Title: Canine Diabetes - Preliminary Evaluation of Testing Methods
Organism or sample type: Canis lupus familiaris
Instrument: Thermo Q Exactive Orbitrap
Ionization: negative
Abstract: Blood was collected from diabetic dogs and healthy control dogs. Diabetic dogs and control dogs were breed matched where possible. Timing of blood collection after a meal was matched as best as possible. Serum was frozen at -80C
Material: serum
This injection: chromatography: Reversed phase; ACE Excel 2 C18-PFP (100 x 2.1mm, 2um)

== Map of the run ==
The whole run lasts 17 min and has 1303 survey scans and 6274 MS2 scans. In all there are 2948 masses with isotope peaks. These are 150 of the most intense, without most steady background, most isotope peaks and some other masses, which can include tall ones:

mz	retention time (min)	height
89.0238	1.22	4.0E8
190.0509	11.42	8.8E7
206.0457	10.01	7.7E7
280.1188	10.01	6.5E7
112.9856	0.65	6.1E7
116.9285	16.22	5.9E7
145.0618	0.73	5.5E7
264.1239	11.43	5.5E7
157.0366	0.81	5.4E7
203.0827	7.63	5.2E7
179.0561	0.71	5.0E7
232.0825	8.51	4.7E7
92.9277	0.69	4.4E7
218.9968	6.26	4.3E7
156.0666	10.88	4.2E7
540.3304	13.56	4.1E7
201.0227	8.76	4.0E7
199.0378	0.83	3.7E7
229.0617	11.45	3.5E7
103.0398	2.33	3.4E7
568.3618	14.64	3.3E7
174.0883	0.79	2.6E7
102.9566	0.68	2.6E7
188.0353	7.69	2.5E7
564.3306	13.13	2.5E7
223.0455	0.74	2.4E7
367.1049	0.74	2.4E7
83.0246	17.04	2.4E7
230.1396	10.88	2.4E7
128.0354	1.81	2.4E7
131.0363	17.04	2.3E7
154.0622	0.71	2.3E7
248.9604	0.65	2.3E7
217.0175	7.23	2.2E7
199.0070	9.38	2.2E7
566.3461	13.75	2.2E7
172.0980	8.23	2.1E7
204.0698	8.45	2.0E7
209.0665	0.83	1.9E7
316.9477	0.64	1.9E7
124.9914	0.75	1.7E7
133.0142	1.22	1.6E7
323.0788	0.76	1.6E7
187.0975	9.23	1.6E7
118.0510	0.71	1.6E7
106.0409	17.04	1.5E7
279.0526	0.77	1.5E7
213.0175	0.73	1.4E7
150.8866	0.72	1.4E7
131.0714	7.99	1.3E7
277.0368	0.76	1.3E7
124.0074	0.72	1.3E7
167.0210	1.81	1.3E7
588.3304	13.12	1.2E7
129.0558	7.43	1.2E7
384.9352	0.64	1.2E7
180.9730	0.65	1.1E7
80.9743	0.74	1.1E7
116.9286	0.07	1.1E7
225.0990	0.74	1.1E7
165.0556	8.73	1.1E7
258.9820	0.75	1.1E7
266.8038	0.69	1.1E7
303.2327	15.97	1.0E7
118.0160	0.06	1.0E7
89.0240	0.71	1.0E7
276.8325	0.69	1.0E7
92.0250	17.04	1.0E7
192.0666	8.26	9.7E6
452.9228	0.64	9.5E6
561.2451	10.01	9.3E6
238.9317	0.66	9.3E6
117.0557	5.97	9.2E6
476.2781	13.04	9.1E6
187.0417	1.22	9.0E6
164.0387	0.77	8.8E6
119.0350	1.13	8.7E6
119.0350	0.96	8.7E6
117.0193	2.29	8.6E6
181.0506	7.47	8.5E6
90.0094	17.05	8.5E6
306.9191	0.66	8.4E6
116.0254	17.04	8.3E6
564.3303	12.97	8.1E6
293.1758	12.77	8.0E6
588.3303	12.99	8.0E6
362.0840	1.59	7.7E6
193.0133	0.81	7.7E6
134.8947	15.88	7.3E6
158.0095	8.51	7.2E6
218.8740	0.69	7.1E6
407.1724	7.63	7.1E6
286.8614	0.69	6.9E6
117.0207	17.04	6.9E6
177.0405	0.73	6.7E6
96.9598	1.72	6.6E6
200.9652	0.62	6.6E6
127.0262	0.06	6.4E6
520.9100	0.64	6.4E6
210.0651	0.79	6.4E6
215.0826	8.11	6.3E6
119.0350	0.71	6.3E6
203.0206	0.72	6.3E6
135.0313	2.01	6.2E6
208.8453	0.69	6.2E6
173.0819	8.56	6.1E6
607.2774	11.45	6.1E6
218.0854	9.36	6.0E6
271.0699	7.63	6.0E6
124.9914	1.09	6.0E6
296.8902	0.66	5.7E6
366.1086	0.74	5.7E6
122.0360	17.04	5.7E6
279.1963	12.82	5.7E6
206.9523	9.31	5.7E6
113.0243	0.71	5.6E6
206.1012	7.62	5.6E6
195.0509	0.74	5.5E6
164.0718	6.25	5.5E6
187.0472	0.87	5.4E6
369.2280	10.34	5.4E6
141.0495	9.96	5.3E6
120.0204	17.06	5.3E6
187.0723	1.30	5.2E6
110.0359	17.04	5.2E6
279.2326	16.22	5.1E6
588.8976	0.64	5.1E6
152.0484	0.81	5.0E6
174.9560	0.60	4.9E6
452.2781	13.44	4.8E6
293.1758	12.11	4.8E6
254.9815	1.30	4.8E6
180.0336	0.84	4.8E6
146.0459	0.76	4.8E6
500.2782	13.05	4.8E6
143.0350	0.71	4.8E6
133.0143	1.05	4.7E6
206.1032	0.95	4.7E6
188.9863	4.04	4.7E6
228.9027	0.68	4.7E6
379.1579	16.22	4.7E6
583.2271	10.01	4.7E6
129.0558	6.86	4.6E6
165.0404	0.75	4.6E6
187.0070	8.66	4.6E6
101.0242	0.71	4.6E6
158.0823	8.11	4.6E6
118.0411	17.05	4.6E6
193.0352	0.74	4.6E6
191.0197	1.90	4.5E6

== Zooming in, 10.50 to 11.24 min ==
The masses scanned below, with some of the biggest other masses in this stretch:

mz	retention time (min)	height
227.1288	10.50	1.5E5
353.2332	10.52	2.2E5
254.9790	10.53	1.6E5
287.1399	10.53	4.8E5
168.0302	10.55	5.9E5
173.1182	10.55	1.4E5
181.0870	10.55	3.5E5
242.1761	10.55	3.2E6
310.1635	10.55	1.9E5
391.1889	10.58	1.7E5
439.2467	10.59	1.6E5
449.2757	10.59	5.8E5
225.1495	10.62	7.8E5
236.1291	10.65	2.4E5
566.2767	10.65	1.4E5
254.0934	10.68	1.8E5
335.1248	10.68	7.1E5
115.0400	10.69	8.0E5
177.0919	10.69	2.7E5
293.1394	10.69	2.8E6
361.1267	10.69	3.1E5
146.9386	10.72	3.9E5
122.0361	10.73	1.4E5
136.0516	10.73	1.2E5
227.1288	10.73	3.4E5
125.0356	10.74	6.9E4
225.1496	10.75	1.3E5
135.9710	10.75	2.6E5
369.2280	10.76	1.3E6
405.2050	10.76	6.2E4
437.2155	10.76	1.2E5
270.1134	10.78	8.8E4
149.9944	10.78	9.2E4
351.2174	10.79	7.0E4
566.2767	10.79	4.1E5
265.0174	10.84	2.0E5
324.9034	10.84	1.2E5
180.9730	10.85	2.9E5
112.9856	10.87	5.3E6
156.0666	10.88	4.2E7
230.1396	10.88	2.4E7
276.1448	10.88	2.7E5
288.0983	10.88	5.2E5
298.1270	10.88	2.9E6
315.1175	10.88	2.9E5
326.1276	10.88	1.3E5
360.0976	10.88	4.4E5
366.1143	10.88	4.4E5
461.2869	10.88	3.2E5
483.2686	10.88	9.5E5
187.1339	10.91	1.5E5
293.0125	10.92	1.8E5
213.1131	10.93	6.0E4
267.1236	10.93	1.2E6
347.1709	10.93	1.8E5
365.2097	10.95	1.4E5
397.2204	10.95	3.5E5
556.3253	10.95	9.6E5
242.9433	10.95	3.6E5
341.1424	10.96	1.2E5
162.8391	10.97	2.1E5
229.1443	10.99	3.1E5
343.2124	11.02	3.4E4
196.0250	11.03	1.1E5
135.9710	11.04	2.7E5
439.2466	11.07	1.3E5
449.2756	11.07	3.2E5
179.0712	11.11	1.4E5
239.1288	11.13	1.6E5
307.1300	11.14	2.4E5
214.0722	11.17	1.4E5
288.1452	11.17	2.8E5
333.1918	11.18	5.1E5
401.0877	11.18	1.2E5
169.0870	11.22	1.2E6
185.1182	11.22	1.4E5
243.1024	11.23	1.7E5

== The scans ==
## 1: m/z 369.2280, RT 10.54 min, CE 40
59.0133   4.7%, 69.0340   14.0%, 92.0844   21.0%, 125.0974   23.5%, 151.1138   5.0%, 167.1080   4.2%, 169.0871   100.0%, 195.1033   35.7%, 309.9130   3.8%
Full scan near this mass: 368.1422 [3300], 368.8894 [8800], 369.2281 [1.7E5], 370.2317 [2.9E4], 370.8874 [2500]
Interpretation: Neutral formula C20H34O6 ([M-H]-); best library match TXB2, SMILES CCCCCC(O)C=CC1OC(O)CC(O)C1CC=CCCCC(=O)O. A positional isomer or stereoisomer could give the same spectrum.
Assigned peaks:
- 59.0133 C2H3O2- acetate or sugar cross-ring ion
- 69.0340 C4H5O-
- 125.0974 C8H13O- (*C=CC(O)CCCCC)
- 151.1138 C10H15O-
- 169.0871 C9H13O3-
- 195.1033 C11H15O3-

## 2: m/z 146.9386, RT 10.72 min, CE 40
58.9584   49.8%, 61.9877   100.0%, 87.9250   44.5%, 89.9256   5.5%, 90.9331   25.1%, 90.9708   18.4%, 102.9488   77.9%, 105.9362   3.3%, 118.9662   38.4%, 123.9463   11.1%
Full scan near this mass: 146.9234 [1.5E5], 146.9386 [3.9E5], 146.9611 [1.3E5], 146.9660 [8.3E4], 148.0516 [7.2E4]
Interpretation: Likely inorganic or metal-containing ion. The spectrum may be mixed.

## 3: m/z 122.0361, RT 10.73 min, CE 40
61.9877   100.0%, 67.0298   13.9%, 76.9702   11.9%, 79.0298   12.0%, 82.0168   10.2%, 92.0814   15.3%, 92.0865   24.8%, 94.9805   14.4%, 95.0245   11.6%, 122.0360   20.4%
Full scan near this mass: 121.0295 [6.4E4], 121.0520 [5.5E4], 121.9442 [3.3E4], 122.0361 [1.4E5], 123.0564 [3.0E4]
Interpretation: Best ion formula, uncertain: C5H4N3O-. Much of the strong signal is not assigned to this ion.

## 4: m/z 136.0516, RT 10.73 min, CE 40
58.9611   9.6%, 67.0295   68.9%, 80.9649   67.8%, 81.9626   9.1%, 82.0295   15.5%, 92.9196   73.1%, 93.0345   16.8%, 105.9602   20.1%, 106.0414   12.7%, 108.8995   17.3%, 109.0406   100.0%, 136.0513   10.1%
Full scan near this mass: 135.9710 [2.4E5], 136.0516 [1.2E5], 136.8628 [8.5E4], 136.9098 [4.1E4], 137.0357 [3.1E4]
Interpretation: Likely formula C6H7N3O ([M-H]-, ion C6H6N3O-). The spectrum may be mixed.
Assigned peaks:
- 67.0295 C3H3N2- loss of C3H3NO
- 82.0295 C4H4NO- loss of C2H2N2
- 106.0414 C5H4N3- loss of CH2O
- 109.0406 C5H5N2O- loss of HCN
- 136.0513 precursor

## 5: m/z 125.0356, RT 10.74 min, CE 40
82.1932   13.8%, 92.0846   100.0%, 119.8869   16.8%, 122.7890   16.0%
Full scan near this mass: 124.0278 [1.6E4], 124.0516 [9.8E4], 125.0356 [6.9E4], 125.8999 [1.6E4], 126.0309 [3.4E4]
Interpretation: Best ion formula, uncertain: C5H5N2O2-. A better scan would help confirm this. Much of the strong signal is not assigned to this ion.

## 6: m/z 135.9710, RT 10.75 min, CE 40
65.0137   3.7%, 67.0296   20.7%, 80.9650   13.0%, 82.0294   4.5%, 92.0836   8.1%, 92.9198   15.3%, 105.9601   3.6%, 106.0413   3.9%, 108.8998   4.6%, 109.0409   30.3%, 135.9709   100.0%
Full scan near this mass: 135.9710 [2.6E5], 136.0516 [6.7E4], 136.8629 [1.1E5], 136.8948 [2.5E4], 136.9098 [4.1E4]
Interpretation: Likely formula C2H3NO4S ([M-H]-, ion C2H2NO4S-).

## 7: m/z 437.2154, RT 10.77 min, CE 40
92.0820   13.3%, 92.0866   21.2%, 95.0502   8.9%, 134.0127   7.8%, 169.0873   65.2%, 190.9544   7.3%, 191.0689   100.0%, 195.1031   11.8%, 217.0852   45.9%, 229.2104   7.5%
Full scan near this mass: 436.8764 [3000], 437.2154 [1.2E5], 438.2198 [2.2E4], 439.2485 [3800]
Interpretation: This mass peaks at the same time as that of scan 1, and together they fit one molecule, C20H34O6, as [M-H]- there and [M-H+HCOONa]- here. That would make the ion C21H34NaO8-.
Assigned peaks:
- 95.0502 C6H7O-
- 169.0873 C9H13O3-
- 191.0689 C9H12NaO3-
- 195.1031 C11H15O3-
- 217.0852 C11H14NaO3-

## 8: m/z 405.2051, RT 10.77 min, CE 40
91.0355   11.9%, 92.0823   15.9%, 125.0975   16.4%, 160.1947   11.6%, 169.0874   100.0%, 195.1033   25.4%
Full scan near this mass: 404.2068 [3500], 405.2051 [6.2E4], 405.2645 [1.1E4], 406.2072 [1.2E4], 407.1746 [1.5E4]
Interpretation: This mass peaks at the same time as that of scan 1, and the two masses fit one molecule, C20H34O6, as [M-H]- there and [M+Cl]- here. [M+Cl]- of C20H34O6; best candidate, uncertain: TXB2, CCCCCC(O)C=CC1OC(O)CC(O)C1CC=CCCCC(=O)O.
Possible structures for C20H34O6 [M+Cl]- (probability):
- 66% TXB2, CCCCCC(O)C=CC1OC(O)CC(O)C1CC=CCCCC(=O)O
- 34% other
Assigned peaks:
- 125.0975 C8H13O-
- 169.0874 C9H13O3-
- 195.1033 C11H15O3-

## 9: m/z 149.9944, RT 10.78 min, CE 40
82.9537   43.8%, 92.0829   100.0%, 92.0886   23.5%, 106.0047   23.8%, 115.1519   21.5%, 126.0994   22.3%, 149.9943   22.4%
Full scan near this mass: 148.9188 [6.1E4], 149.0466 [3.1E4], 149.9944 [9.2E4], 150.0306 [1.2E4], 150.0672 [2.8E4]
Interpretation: Likely inorganic or metal-containing ion. A better scan would help confirm this.

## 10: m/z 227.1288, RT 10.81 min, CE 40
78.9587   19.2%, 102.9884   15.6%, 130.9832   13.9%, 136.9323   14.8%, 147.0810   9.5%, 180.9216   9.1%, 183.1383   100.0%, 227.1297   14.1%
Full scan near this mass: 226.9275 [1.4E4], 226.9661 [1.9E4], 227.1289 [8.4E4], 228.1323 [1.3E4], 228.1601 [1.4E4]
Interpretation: Likely formula C12H20O4 ([M-H]-, ion C12H19O4-).
Assigned peaks:
- 147.0810 C10H11O-
- 183.1383 C11H19O2- loss of CO2
- 227.1297 precursor

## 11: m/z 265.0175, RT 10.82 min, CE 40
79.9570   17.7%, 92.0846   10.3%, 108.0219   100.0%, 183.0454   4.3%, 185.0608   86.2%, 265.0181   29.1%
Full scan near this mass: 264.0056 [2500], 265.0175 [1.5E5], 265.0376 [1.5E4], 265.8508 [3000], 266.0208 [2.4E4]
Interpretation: Likely formula C12H10O5S ([M-H]-, ion C12H9O5S-).
Assigned peaks:
- 108.0219 C6H4O2-•
- 183.0454 C12H7O2- loss of H2O3S
- 185.0608 C12H9O2- loss of SO3
- 265.0181 precursor

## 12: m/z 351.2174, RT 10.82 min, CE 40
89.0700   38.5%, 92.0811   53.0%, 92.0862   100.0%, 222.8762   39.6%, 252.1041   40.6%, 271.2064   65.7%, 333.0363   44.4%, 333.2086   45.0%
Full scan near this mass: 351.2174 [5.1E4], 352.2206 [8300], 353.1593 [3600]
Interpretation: Likely formula C20H32O5 ([M-H]-, ion C20H31O5-). Much of the strong signal is not assigned to this ion.

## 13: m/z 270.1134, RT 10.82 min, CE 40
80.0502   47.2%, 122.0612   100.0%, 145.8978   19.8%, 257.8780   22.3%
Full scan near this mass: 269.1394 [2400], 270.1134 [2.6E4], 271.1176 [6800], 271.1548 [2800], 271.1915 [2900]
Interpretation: Likely formula C16H17NO3 ([M-H]-, ion C16H16NO3-).
Assigned peaks:
- 80.0502 C5H6N-
- 122.0612 C7H8NO-

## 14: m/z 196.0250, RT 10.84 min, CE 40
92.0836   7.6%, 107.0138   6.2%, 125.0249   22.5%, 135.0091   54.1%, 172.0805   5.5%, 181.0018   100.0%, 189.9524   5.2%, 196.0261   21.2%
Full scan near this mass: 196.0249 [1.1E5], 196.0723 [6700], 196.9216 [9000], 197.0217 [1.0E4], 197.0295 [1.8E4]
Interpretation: Likely formula C8H7NO5 ([M-H]-, ion C8H6NO5-).
Possible structures for C8H7NO5 [M-H]- (probability):
- 56% 5-Nitrovanillin, COc1cc(C=O)cc([N+](=O)[O-])c1O
- 44% other
Assigned peaks:
- 125.0249 C6H5O3- loss of C2HNO2
- 196.0261 precursor

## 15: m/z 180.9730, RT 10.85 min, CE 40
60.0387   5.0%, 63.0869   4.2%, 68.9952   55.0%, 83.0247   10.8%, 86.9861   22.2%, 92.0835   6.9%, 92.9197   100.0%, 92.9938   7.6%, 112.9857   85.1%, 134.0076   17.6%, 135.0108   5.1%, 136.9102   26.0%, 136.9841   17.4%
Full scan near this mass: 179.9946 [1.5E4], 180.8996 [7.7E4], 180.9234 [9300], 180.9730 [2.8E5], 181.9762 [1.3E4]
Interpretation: Likely inorganic or metal-containing ion.

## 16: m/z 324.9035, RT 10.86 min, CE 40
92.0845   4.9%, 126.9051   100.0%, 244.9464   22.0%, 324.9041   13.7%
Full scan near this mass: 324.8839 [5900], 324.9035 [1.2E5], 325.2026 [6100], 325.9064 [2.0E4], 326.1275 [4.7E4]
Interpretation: Likely inorganic or metal-containing ion.

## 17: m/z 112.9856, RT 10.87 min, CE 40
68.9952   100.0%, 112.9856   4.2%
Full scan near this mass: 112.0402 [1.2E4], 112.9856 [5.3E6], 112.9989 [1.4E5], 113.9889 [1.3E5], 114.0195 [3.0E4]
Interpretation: [M-H]- of C2HF3O2, probably Trifluoroacetic acid, O=C(O)C(F)(F)F. Class: Carboxylic acids and derivatives. A better scan would help confirm this.
Possible structures for C2HF3O2 [M-H]- (probability):
- 77% Trifluoroacetic acid, O=C(O)C(F)(F)F
- 23% other
Assigned peaks:
- 68.9952 CF3- loss of CO2
- 112.9856 precursor

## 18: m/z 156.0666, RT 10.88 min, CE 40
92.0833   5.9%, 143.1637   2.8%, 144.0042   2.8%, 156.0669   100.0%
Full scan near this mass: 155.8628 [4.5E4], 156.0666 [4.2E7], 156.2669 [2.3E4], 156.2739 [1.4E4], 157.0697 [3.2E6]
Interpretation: Best ion formula, uncertain: C7H10NO3-.

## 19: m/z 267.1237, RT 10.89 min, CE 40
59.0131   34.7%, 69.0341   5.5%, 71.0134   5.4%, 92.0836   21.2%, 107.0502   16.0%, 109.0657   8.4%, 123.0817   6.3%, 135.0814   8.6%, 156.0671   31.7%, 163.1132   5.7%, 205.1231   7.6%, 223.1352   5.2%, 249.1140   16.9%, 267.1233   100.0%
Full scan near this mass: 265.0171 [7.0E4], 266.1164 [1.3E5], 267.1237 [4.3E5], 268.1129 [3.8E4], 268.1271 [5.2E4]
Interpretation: The ion is C14H19O5-.
Assigned peaks:
- 59.0131 C2H3O2-
- 69.0341 C4H5O-
- 71.0134 C3H3O2-
- 107.0502 C7H7O-
- 109.0657 C7H9O-
- 123.0817 C8H11O-
- 135.0814 C9H11O-
- 163.1132 C11H15O-
- 205.1231 C13H17O2- loss of CH2O3
- 249.1140 C14H17O4- loss of H2O
- 267.1233 precursor

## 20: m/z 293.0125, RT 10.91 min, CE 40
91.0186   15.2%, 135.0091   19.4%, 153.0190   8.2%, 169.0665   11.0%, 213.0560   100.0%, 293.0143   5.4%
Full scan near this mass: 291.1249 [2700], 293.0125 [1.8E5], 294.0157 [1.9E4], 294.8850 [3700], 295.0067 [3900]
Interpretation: Likely formula C13H10O6S ([M-H]-, ion C13H9O6S-).
Possible structures for C13H10O6S [M-H]- (probability):
- 10% O=C(c1ccccc1)c1ccc(OS(=O)(=O)O)cc1O (in silico)
- 4% O=C(c1ccccc1)c1ccc(O)cc1OS(=O)(=O)O (in silico)
- 86% other
Assigned peaks:
- 153.0190 C7H5O4-
- 169.0665 C12H9O-
- 213.0560 C13H9O3- loss of SO3
- 293.0143 precursor

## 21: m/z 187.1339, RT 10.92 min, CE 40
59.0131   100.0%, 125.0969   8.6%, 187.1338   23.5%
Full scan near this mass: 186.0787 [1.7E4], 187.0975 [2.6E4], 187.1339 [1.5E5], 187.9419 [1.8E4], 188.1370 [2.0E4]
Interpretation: The ion is C10H19O3-.
Assigned peaks:
- 59.0131 C2H3O2-
- 125.0969 C8H13O- loss of C2H6O2
- 187.1338 precursor

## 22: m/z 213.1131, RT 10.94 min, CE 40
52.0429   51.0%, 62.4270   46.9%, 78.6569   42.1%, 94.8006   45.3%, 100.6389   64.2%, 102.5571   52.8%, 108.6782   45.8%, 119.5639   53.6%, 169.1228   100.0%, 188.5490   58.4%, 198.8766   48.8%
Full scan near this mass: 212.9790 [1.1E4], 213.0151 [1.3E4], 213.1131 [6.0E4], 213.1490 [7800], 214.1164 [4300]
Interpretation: Likely formula C11H18O4 ([M-H]-, ion C11H17O4-). Much of the strong signal is not assigned to this ion.

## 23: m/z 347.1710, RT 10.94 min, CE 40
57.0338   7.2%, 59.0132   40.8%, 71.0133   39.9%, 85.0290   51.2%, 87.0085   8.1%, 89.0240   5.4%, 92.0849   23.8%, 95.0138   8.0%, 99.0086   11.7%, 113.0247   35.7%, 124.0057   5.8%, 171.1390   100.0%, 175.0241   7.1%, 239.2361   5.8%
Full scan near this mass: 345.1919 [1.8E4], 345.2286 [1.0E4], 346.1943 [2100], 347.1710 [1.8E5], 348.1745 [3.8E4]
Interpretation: Likely formula C16H28O8 ([M-H]-, ion C16H27O8-).
Possible structures for C16H28O8 [M-H]- (probability):
- 11% 6-decanoyloxy-3,4,5-trihydroxyoxane-2-carboxylic acid, CCCCCCCCCC(=O)OC1OC(C(=O)O)C(O)C(O)C1O (in silico)
- 89% other
Assigned peaks:
- 57.0338 C3H5O-
- 59.0132 C2H3O2-
- 71.0133 C3H3O2-
- 85.0290 C4H5O2-
- 87.0085 C3H3O3-
- 89.0240 C3H5O3-
- 95.0138 C5H3O2-
- 99.0086 C4H3O3-
- 113.0247 C5H5O3-
- 171.1390 C10H19O2-
- 175.0241 C6H7O6-

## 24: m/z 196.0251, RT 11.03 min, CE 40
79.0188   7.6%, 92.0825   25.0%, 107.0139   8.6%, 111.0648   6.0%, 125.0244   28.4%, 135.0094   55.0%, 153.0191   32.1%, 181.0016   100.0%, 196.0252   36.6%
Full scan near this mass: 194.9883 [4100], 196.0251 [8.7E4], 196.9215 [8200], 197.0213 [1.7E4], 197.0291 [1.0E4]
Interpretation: Likely formula C8H7NO5 ([M-H]-, ion C8H6NO5-).
Possible structures for C8H7NO5 [M-H]- (probability):
- 57% 5-Nitrovanillin, COc1cc(C=O)cc([N+](=O)[O-])c1O
- 43% other
Assigned peaks:
- 79.0188 C5H3O-
- 125.0244 C6H5O3- loss of C2HNO2
- 153.0191 C7H5O4- loss of HNCO
- 196.0252 precursor

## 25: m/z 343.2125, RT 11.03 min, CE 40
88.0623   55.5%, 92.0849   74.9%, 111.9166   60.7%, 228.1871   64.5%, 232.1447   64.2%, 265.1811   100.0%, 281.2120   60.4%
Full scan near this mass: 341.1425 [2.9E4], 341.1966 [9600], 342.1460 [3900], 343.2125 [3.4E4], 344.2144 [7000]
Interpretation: Best ion formula, uncertain: C18H31O6-.

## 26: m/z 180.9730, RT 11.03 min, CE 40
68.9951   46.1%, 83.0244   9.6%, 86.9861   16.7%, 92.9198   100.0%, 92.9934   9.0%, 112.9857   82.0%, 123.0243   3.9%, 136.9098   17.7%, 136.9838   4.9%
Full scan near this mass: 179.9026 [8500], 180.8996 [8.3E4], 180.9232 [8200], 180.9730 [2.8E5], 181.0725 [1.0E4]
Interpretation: The ion is C3HF3NaO4-. Another ion of the same compound would help confirm this.
Assigned peaks:
- 68.9951 CF3-
- 86.9861 CHFNaO2- loss of C2F2O2
- 112.9857 C2F3O2- loss of CHNaO2
- 136.9838 C2HF3NaO2- loss of CO2

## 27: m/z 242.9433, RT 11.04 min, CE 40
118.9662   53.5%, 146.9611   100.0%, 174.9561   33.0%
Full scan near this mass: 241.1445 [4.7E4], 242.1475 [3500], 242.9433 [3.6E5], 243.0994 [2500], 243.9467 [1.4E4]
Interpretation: Likely inorganic or metal-containing ion.

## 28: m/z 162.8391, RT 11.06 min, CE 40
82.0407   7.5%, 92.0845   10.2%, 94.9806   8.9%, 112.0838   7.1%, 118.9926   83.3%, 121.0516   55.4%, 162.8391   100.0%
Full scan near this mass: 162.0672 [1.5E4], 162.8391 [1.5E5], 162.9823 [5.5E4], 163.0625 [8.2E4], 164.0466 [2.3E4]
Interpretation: Unknown. The spectrum may be mixed.

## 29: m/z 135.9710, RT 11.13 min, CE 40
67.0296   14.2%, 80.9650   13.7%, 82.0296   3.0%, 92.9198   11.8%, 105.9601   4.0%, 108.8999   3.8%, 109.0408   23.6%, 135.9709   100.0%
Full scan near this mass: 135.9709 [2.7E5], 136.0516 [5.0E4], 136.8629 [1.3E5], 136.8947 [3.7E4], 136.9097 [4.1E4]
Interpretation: Likely formula C2H3NO4S ([M-H]-, ion C2H2NO4S-).

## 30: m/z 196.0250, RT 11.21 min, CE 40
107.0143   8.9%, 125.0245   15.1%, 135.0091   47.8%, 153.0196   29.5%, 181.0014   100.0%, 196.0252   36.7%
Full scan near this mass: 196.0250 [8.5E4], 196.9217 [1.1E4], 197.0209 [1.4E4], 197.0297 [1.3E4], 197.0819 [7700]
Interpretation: Likely formula C8H7NO5 ([M-H]-, ion C8H6NO5-).
Possible structures for C8H7NO5 [M-H]- (probability):
- 57% 5-Nitrovanillin, COc1cc(C=O)cc([N+](=O)[O-])c1O
- 43% other
Assigned peaks:
- 125.0245 C6H5O3- loss of C2HNO2
- 153.0196 C7H5O4- loss of HNCO
- 196.0252 precursor

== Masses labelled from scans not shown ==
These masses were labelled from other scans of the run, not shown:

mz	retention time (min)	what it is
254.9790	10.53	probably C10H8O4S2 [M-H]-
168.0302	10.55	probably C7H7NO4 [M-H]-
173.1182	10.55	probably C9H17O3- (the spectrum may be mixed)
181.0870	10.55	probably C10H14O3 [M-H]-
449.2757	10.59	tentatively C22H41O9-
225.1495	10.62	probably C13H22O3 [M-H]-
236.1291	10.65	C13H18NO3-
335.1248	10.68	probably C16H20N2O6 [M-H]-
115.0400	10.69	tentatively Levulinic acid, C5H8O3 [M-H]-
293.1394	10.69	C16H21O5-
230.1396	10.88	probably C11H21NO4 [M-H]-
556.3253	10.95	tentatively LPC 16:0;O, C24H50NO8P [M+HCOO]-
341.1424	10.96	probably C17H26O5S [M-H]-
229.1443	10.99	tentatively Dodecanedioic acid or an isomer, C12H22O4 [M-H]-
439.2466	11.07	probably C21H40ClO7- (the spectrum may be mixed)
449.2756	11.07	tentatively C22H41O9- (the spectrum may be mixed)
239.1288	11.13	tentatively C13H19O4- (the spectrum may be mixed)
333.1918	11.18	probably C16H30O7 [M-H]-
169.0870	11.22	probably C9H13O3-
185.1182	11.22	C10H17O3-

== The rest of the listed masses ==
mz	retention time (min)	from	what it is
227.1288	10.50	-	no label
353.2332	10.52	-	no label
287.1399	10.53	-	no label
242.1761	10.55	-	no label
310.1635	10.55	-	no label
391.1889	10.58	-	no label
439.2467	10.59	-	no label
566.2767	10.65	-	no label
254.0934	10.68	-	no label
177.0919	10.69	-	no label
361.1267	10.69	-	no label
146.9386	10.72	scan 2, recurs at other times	probably an inorganic or metal-containing ion (perhaps background, or a peak's tail)
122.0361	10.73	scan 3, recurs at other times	tentatively C5H4N3O- (the spectrum may be mixed) (perhaps background, or a peak's tail)
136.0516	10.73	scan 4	probably C6H7N3O [M-H]- (the spectrum may be mixed)
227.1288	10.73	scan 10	probably C12H20O4 [M-H]-
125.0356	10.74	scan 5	tentatively C5H5N2O2- (the spectrum may be mixed)
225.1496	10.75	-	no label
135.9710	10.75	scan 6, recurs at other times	probably C2H3NO4S [M-H]- (perhaps background, or a peak's tail)
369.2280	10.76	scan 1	putatively TXB2, C20H34O6 [M-H]-
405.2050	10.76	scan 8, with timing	probably [M+Cl]- of the molecule that gives 369.2280 (putatively TXB2)
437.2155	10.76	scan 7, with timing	probably [M-H+HCOONa]- of the molecule that gives 369.2280 (putatively TXB2)
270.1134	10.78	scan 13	probably C16H17NO3 [M-H]-
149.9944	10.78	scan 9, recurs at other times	probably an inorganic or metal-containing ion (perhaps background, or a peak's tail)
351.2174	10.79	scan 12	probably C20H32O5 [M-H]- (the spectrum may be mixed)
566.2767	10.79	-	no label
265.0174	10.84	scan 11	probably C12H10O5S [M-H]-
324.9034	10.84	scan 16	probably an inorganic or metal-containing ion
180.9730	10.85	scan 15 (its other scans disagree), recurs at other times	probably an inorganic or metal-containing ion (perhaps background, or a peak's tail)
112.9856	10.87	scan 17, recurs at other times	likely Trifluoroacetic acid, C2HF3O2 [M-H]-, usually a lab contaminant (perhaps background, or a peak's tail)
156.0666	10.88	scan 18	tentatively C7H10NO3-
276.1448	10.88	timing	probably [M+HCOO]- of the molecule that gives 230.1396 (C11H21NO4)
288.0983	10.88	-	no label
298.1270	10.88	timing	probably [M-H+HCOONa]- of the molecule that gives 230.1396 (C11H21NO4)
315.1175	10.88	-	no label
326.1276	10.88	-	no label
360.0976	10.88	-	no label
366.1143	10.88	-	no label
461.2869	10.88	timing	probably [2M-H]- of the molecule that gives 230.1396 (C11H21NO4)
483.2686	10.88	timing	probably [2M+Na-2H]- of the molecule that gives 230.1396 (C11H21NO4)
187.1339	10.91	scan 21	C10H19O3-
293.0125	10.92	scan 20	probably C13H10O6S [M-H]-
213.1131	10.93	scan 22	probably C11H18O4 [M-H]- (the spectrum may be mixed)
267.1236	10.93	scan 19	C14H19O5-
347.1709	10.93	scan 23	probably C16H28O8 [M-H]-
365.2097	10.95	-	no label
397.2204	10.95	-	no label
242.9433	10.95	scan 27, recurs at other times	probably an inorganic or metal-containing ion (perhaps background, or a peak's tail)
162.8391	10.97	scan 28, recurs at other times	no label (perhaps background, or a peak's tail)
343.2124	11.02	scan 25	tentatively C18H31O6-
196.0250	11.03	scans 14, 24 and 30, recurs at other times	probably C8H7NO5 [M-H]- (perhaps background, or a peak's tail)
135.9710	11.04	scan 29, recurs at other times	probably C2H3NO4S [M-H]- (perhaps background, or a peak's tail)
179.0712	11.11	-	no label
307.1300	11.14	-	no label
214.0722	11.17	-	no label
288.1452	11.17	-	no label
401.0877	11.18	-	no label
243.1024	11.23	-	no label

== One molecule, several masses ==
- At 10.76 min, 3 masses probably come from one molecule, putatively TXB2 (C20H34O6): 369.2280 [M-H]-, 405.2050 [M+Cl]- and 437.2155 [M-H+HCOONa]-.
- At 10.88 min, 5 masses probably come from one molecule, C11H21NO4: 230.1396 [M-H]-, 276.1448 [M+HCOO]-, 298.1270 [M-H+HCOONa]-, 461.2869 [2M-H]- and 483.2686 [2M+Na-2H]-.